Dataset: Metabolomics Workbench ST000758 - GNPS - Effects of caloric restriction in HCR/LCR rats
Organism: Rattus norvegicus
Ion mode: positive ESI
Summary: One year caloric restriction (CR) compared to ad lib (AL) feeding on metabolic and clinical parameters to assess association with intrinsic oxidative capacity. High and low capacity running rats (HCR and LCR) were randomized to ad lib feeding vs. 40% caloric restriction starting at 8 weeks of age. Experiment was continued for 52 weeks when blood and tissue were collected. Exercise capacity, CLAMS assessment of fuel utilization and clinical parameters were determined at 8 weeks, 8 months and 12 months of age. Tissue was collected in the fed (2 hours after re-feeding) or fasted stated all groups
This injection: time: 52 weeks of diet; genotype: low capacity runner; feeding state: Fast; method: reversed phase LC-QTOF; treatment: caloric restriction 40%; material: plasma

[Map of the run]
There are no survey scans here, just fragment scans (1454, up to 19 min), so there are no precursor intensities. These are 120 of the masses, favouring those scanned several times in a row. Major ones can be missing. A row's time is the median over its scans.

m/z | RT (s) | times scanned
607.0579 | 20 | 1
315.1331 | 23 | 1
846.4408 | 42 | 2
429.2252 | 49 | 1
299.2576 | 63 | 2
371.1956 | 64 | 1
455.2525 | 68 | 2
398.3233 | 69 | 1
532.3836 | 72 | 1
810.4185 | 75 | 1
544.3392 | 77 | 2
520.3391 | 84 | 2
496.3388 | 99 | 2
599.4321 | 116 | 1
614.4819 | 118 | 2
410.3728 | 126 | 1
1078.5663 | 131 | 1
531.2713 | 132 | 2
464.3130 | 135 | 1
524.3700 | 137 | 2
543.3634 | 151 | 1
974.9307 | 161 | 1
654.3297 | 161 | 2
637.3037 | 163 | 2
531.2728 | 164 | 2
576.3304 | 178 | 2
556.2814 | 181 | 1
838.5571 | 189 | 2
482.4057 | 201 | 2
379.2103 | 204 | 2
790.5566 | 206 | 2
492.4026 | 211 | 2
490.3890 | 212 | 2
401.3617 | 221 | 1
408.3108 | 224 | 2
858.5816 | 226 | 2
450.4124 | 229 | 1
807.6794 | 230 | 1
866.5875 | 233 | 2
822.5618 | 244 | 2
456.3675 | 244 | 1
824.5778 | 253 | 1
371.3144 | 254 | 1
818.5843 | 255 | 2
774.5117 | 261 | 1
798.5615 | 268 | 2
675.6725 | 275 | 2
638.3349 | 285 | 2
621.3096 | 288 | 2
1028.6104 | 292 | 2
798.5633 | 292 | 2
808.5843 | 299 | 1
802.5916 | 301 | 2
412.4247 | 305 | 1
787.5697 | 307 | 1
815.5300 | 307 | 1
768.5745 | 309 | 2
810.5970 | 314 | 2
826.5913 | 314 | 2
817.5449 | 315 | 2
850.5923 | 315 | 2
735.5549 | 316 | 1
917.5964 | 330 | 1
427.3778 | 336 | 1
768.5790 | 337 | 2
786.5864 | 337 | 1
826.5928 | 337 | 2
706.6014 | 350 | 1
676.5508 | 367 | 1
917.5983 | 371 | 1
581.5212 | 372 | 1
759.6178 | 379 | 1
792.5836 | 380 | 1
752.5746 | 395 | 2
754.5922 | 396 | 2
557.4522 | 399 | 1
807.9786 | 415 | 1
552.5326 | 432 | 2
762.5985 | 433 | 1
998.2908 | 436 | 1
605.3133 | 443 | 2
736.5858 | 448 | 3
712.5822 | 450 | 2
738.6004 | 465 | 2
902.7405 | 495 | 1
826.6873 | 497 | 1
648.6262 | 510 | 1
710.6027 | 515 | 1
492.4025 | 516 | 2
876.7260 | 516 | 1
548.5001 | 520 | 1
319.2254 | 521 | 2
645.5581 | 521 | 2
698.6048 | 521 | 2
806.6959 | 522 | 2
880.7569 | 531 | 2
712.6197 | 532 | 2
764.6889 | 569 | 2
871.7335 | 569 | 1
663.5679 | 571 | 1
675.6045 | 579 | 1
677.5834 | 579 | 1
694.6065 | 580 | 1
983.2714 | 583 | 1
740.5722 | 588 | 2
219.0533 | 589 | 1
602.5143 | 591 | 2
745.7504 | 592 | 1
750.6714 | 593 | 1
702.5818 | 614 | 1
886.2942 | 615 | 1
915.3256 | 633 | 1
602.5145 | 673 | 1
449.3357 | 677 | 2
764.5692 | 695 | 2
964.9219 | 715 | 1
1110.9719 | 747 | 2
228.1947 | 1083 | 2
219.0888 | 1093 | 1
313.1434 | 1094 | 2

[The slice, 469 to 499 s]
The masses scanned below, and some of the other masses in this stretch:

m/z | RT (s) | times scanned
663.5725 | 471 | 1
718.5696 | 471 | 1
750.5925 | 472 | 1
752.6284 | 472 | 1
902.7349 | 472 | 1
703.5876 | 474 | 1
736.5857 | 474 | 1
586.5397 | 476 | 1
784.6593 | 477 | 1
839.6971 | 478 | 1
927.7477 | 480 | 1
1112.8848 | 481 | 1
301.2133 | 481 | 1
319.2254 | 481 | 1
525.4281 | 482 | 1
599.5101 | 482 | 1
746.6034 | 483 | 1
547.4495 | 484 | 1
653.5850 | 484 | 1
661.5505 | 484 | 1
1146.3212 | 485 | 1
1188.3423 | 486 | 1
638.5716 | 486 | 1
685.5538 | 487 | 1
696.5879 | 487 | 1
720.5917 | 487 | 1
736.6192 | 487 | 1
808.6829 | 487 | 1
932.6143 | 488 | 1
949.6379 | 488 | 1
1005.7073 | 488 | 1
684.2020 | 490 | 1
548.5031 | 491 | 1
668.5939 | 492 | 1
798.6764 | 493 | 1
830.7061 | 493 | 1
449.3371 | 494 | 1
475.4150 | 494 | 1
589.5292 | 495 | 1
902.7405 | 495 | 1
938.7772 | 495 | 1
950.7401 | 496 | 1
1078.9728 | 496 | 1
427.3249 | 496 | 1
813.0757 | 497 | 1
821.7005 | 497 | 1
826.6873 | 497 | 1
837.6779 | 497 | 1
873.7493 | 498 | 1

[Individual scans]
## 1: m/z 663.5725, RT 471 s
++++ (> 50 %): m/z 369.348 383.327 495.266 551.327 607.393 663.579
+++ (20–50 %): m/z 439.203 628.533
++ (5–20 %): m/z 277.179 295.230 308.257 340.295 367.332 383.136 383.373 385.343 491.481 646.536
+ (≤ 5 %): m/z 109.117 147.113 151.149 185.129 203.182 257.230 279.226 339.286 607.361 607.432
Ion C45H75O3+, likely [M+H]+ of C45H74O3; structure open.

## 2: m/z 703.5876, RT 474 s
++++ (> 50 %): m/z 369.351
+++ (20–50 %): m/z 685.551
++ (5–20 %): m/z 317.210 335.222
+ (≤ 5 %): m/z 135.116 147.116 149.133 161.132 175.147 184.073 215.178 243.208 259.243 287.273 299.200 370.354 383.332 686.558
Best ion formula, uncertain: C47H76NO3+. What was isolated is the M+1 isotope of that ion.

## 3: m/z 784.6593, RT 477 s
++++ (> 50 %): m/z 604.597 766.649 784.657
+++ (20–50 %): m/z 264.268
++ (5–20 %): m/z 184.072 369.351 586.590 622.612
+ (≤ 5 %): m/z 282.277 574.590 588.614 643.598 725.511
Level 4: C46H89NO8 | [M+H]+.
Fragment ions: 264.268: C18H34N+; 369.351: C27H45+; 586.590: C40H76NO+ (loss of C6H14O7); 622.612: C40H80NO3+ (loss of C6H10O5); 766.649: C46H88NO7+ (loss of H2O); 784.657: C46H90NO8+ (precursor)

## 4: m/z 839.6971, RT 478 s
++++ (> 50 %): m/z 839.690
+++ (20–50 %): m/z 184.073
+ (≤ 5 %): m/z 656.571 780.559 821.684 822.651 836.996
Fragments are those of a sphingomyelin. Mass fits SM 44:3;O2, C49H95N2O6P, as [M+H]+.
Fragment ions: 184.073: C5H15NO4P+; 839.690: C49H96N2O6P+ (precursor)

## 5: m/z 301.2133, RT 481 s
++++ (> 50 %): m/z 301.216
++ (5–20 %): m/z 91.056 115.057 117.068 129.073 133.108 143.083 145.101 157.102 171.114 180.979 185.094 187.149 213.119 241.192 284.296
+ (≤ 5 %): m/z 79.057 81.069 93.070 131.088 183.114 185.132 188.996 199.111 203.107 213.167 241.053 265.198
Best ion formula, uncertain: C20H29O2+.

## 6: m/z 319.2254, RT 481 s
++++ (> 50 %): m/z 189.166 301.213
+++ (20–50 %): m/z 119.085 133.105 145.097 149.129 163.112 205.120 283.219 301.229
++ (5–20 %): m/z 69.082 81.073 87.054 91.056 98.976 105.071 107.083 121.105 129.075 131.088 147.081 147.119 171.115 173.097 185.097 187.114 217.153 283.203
Fragments with one fitting formula: 105.071 C8H9+, 87.054 C3H7N2O+. No confident formula. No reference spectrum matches.

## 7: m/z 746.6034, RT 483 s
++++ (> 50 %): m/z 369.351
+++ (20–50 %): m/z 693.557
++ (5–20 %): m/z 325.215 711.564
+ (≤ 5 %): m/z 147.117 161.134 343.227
Likely the lipid CE 22:6;O2 (C49H76O4, [M+NH4]+).
Fragment ions: 325.215: C22H29O2+; 369.351: C27H45+; 693.557: C49H73O2+ (loss of 2 H2O + NH3)

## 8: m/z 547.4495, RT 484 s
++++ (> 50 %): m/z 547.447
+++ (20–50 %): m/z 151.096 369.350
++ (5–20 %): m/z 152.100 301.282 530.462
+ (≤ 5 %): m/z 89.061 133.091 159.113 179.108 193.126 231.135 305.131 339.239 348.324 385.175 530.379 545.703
Best ion formula, uncertain: C38H59O2+.

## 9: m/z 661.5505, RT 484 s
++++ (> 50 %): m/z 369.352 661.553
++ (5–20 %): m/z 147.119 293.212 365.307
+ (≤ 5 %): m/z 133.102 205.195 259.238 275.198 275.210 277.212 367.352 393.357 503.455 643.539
Best ion formula, uncertain: C45H73O3+. This ion alone may not settle the call.
Fragment ions: 205.195: C15H25+; 275.198: C18H27O2+; 293.212: C18H29O3+; 365.307: C23H41O3+; 369.352: C27H45+; 661.553: C45H73O3+ (precursor)

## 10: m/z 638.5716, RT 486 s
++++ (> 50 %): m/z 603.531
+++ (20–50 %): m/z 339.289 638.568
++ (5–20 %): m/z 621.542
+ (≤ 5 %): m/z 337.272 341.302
diacylglycerol; DG 18:1_18:1; C39H72O5; [M+NH4]+. Chain lengths come from the fragments; sn-positions and double-bond positions are open.
Fragment ions: 339.289: C21H39O3+; 341.302: C21H41O3+; 603.531: C39H71O4+ (loss of H2O + NH3); 621.542: C39H73O5+ (loss of NH3); 638.568: C39H76NO5+ (precursor)

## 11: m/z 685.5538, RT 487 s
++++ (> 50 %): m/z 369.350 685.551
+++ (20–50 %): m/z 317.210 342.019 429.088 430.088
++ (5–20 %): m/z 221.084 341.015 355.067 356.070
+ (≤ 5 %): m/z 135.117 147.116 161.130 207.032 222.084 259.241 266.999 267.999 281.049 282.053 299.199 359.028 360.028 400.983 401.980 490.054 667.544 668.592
Best ion formula, uncertain: C47H73O3+. This ion alone may not settle the call.

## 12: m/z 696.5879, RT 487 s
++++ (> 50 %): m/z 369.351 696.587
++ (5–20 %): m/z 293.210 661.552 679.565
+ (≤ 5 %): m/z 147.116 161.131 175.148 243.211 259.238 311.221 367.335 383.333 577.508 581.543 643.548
The ion is C45H78NO4+.
Fragment ions: 293.210: C18H29O3+; 311.221: C18H31O4+; 367.335: C27H43+; 369.351: C27H45+; 661.552: C45H73O3+ (loss of H2O + NH3); 679.565: C45H75O4+ (loss of NH3); 696.587: C45H78NO4+ (precursor)

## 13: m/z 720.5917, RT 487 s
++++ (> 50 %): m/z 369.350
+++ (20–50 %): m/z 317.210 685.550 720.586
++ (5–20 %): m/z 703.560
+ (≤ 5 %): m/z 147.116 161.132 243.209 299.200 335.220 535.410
[M+NH4]+ of C47H74O4; best candidate, uncertain: CCCCCC(O)C=CC1C(=O)C=CC1CC=CCCCC(=O)OC1CCC2(C)C(=CCC3C2CCC2(C)C(C(C)CCCC(C)C)CCC32)C1. Likely class: Steroids and steroid derivatives.
Ranked candidates for C47H74O4 [M+NH4]+: CCCCCC(O)C=CC1C(=O)C=CC1CC=CCCCC(=O)OC1CCC2(C)C(=CCC3C2CCC2(C)C(C(C)CCCC(C)C)CCC32)C1 0.60; something else 0.40
Fragment ions: 317.210: C20H29O3+; 369.350: C27H45+; 535.410: C36H55O3+ (loss of C11H23NO); 685.550: C47H73O3+ (loss of H2O + NH3); 703.560: C47H75O4+ (loss of NH3); 720.586: C47H78NO4+ (precursor)

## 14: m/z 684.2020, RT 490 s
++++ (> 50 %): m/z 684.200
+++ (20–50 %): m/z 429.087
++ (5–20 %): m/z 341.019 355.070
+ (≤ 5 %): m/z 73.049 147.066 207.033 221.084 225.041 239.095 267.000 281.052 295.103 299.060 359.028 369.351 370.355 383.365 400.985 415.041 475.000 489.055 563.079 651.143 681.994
Likely siloxane background ion.

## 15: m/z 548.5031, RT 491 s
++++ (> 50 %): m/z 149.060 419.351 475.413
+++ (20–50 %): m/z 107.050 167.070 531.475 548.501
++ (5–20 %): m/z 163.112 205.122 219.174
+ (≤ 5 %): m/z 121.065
Likely Irganox 1076, CCCCCCCCCCCCCCCCCCOC(=O)CCc1cc(C(C)(C)C)c(O)c(C(C)(C)C)c1 or a close isomer (C35H62O3, [M+NH4]+). Likely class: Fatty Acyls.
Ranked candidates for C35H62O3 [M+NH4]+: Irganox 1076, CCCCCCCCCCCCCCCCCCOC(=O)CCc1cc(C(C)(C)C)c(O)c(C(C)(C)C)c1 0.41; something else 0.59
Fragment ions: 107.050: C7H7O+; 149.060: C9H9O2+; 163.112: C11H15O+; 167.070: C9H11O3+; 205.122: C13H17O2+; 219.174: C15H23O+; 419.351: C27H47O3+ (loss of C8H19N); 475.413: C31H55O3+ (loss of C4H11N); 531.475: C35H63O3+ (loss of NH3); 548.501: C35H66NO3+ (precursor)

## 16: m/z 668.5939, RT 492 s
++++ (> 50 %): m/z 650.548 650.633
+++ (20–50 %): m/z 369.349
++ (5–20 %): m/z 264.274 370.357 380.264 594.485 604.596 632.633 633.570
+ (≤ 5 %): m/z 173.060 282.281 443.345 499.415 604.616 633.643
The ion is C42H79NNaO3+. This ion alone may not settle the call.

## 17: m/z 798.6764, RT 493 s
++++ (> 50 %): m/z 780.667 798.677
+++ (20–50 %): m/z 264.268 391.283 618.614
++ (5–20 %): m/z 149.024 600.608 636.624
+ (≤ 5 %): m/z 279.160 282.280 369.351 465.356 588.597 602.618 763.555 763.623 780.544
Ion C47H92NO8+, likely [M+H]+ of C47H91NO8; structure open. Likely class: Sphingolipids.
Fragment ions: 149.024: C8H5O3+; 264.268: C18H34N+; 369.351: C27H45+; 391.283: C24H39O4+; 600.608: C41H78NO+ (loss of C6H14O7); 618.614: C41H80NO2+ (loss of C6H12O6); 636.624: C41H82NO3+ (loss of C6H10O5); 780.667: C47H90NO7+ (loss of H2O); 798.677: C47H92NO8+ (precursor)

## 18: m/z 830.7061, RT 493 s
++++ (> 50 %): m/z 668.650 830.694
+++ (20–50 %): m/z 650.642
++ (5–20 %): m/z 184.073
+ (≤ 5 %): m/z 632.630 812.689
Best ion formula, uncertain: C48H96NO9+.
Fragment ions: 632.630: C42H82NO2+ (loss of C6H14O7); 650.642: C42H84NO3+ (loss of C6H12O6); 668.650: C42H86NO4+ (loss of C6H10O5)

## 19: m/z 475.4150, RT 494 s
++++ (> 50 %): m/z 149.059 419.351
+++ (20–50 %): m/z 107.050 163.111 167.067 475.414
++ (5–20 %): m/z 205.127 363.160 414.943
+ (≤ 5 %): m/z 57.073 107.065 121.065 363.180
[M+H]+ of C31H54O3; a weak lead is octadecyl 3-(3-tert-butyl-4-hydroxyphenyl)propanoate, CCCCCCCCCCCCCCCCCCOC(=O)CCc1ccc(O)c(C(C)(C)C)c1 or something close to it. Likely class: Fatty Acyls.
Fragment ions: 107.050: C7H7O+; 121.065: C8H9O+; 149.059: C9H9O2+; 163.111: C11H15O+; 419.351: C27H47O3+ (loss of C4H8); 475.414: C31H55O3+ (precursor)

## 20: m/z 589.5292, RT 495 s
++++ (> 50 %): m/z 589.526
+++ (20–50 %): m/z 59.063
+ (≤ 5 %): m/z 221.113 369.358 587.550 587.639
The ion is C37H69N2O3+. This ion alone may not settle the call.

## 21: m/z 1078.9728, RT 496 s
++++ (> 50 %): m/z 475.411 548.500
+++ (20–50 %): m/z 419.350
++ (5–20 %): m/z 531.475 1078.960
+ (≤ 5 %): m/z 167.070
Comes out with scan 15, and together they fit one molecule, C35H62O3, as [M+NH4]+ there and [2M+NH4]+ here. The ion is then C70H128NO6+.

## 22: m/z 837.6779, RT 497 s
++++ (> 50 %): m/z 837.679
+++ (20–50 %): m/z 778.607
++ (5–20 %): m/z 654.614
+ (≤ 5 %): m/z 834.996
Likely the lipid SM 42:1;O2 (C47H95N2O6P, [M+Na]+).
Fragment ions: 778.607: C44H86NNaO6P+ (loss of C3H9N); 837.679: C47H95N2NaO6P+ (precursor)

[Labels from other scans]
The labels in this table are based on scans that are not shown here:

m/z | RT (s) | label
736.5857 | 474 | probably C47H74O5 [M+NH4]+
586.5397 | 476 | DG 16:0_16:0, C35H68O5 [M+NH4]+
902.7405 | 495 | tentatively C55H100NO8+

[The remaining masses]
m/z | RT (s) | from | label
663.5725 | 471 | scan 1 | probably C45H74O3 [M+H]+
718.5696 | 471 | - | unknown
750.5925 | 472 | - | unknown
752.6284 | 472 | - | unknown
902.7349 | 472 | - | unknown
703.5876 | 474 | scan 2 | perhaps an isotope peak of C47H76NO3+
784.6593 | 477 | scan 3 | probably C46H89NO8 [M+H]+
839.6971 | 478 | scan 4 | SM 44:3;O2, C49H95N2O6P [M+H]+
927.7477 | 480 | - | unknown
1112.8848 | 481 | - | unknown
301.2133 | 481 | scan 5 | tentatively C20H29O2+
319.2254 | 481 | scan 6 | unknown
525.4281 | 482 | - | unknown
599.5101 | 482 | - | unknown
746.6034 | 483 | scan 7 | likely CE 22:6;O2, C49H76O4 [M+NH4]+
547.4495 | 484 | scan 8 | tentatively C38H59O2+
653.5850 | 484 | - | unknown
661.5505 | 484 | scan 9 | tentatively C45H73O3+
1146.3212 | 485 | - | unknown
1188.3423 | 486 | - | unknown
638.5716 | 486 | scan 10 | DG 18:1_18:1, C39H72O5 [M+NH4]+
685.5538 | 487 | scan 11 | tentatively C47H73O3+
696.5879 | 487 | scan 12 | C45H78NO4+
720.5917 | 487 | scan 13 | tentatively CCCCCC(O)C=CC1C(=O)C=CC1CC=CCCCC(=O)OC1CCC2(C)C(=CCC3C2CCC2(C)C(C(C)CCCC(C)C)CCC32)C1, C47H74O4 [M+NH4]+
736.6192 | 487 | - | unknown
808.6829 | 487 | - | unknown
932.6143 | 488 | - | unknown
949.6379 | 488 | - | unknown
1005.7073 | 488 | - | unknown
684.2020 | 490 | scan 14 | probably a siloxane background ion
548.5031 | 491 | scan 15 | likely Irganox 1076 or an isomer, C35H62O3 [M+NH4]+, usually a lab contaminant
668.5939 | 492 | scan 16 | probably C42H79NNaO3+
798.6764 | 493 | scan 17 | probably C47H91NO8 [M+H]+
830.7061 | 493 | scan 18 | tentatively C48H96NO9+
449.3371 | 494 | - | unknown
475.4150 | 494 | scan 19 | tentatively octadecyl 3-(3-tert-butyl-4-hydroxyphenyl)propanoate or an isomer, C31H54O3 [M+H]+, usually a lab contaminant
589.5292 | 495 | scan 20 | probably C37H69N2O3+
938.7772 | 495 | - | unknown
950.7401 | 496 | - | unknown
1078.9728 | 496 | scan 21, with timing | probably [2M+NH4]+ of the molecule that gives 548.5031 (likely Irganox 1076 or an isomer), usually a lab contaminant
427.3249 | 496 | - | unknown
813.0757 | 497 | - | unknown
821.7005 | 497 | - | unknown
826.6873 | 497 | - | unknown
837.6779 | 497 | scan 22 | likely SM 42:1;O2, C47H95N2O6P [M+Na]+
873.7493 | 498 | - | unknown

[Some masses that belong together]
- At 491 s, 2 masses probably come from one molecule, likely Irganox 1076 or an isomer (C35H62O3), usually a lab contaminant: 548.5031 [M+NH4]+ and 1078.9728 [2M+NH4]+.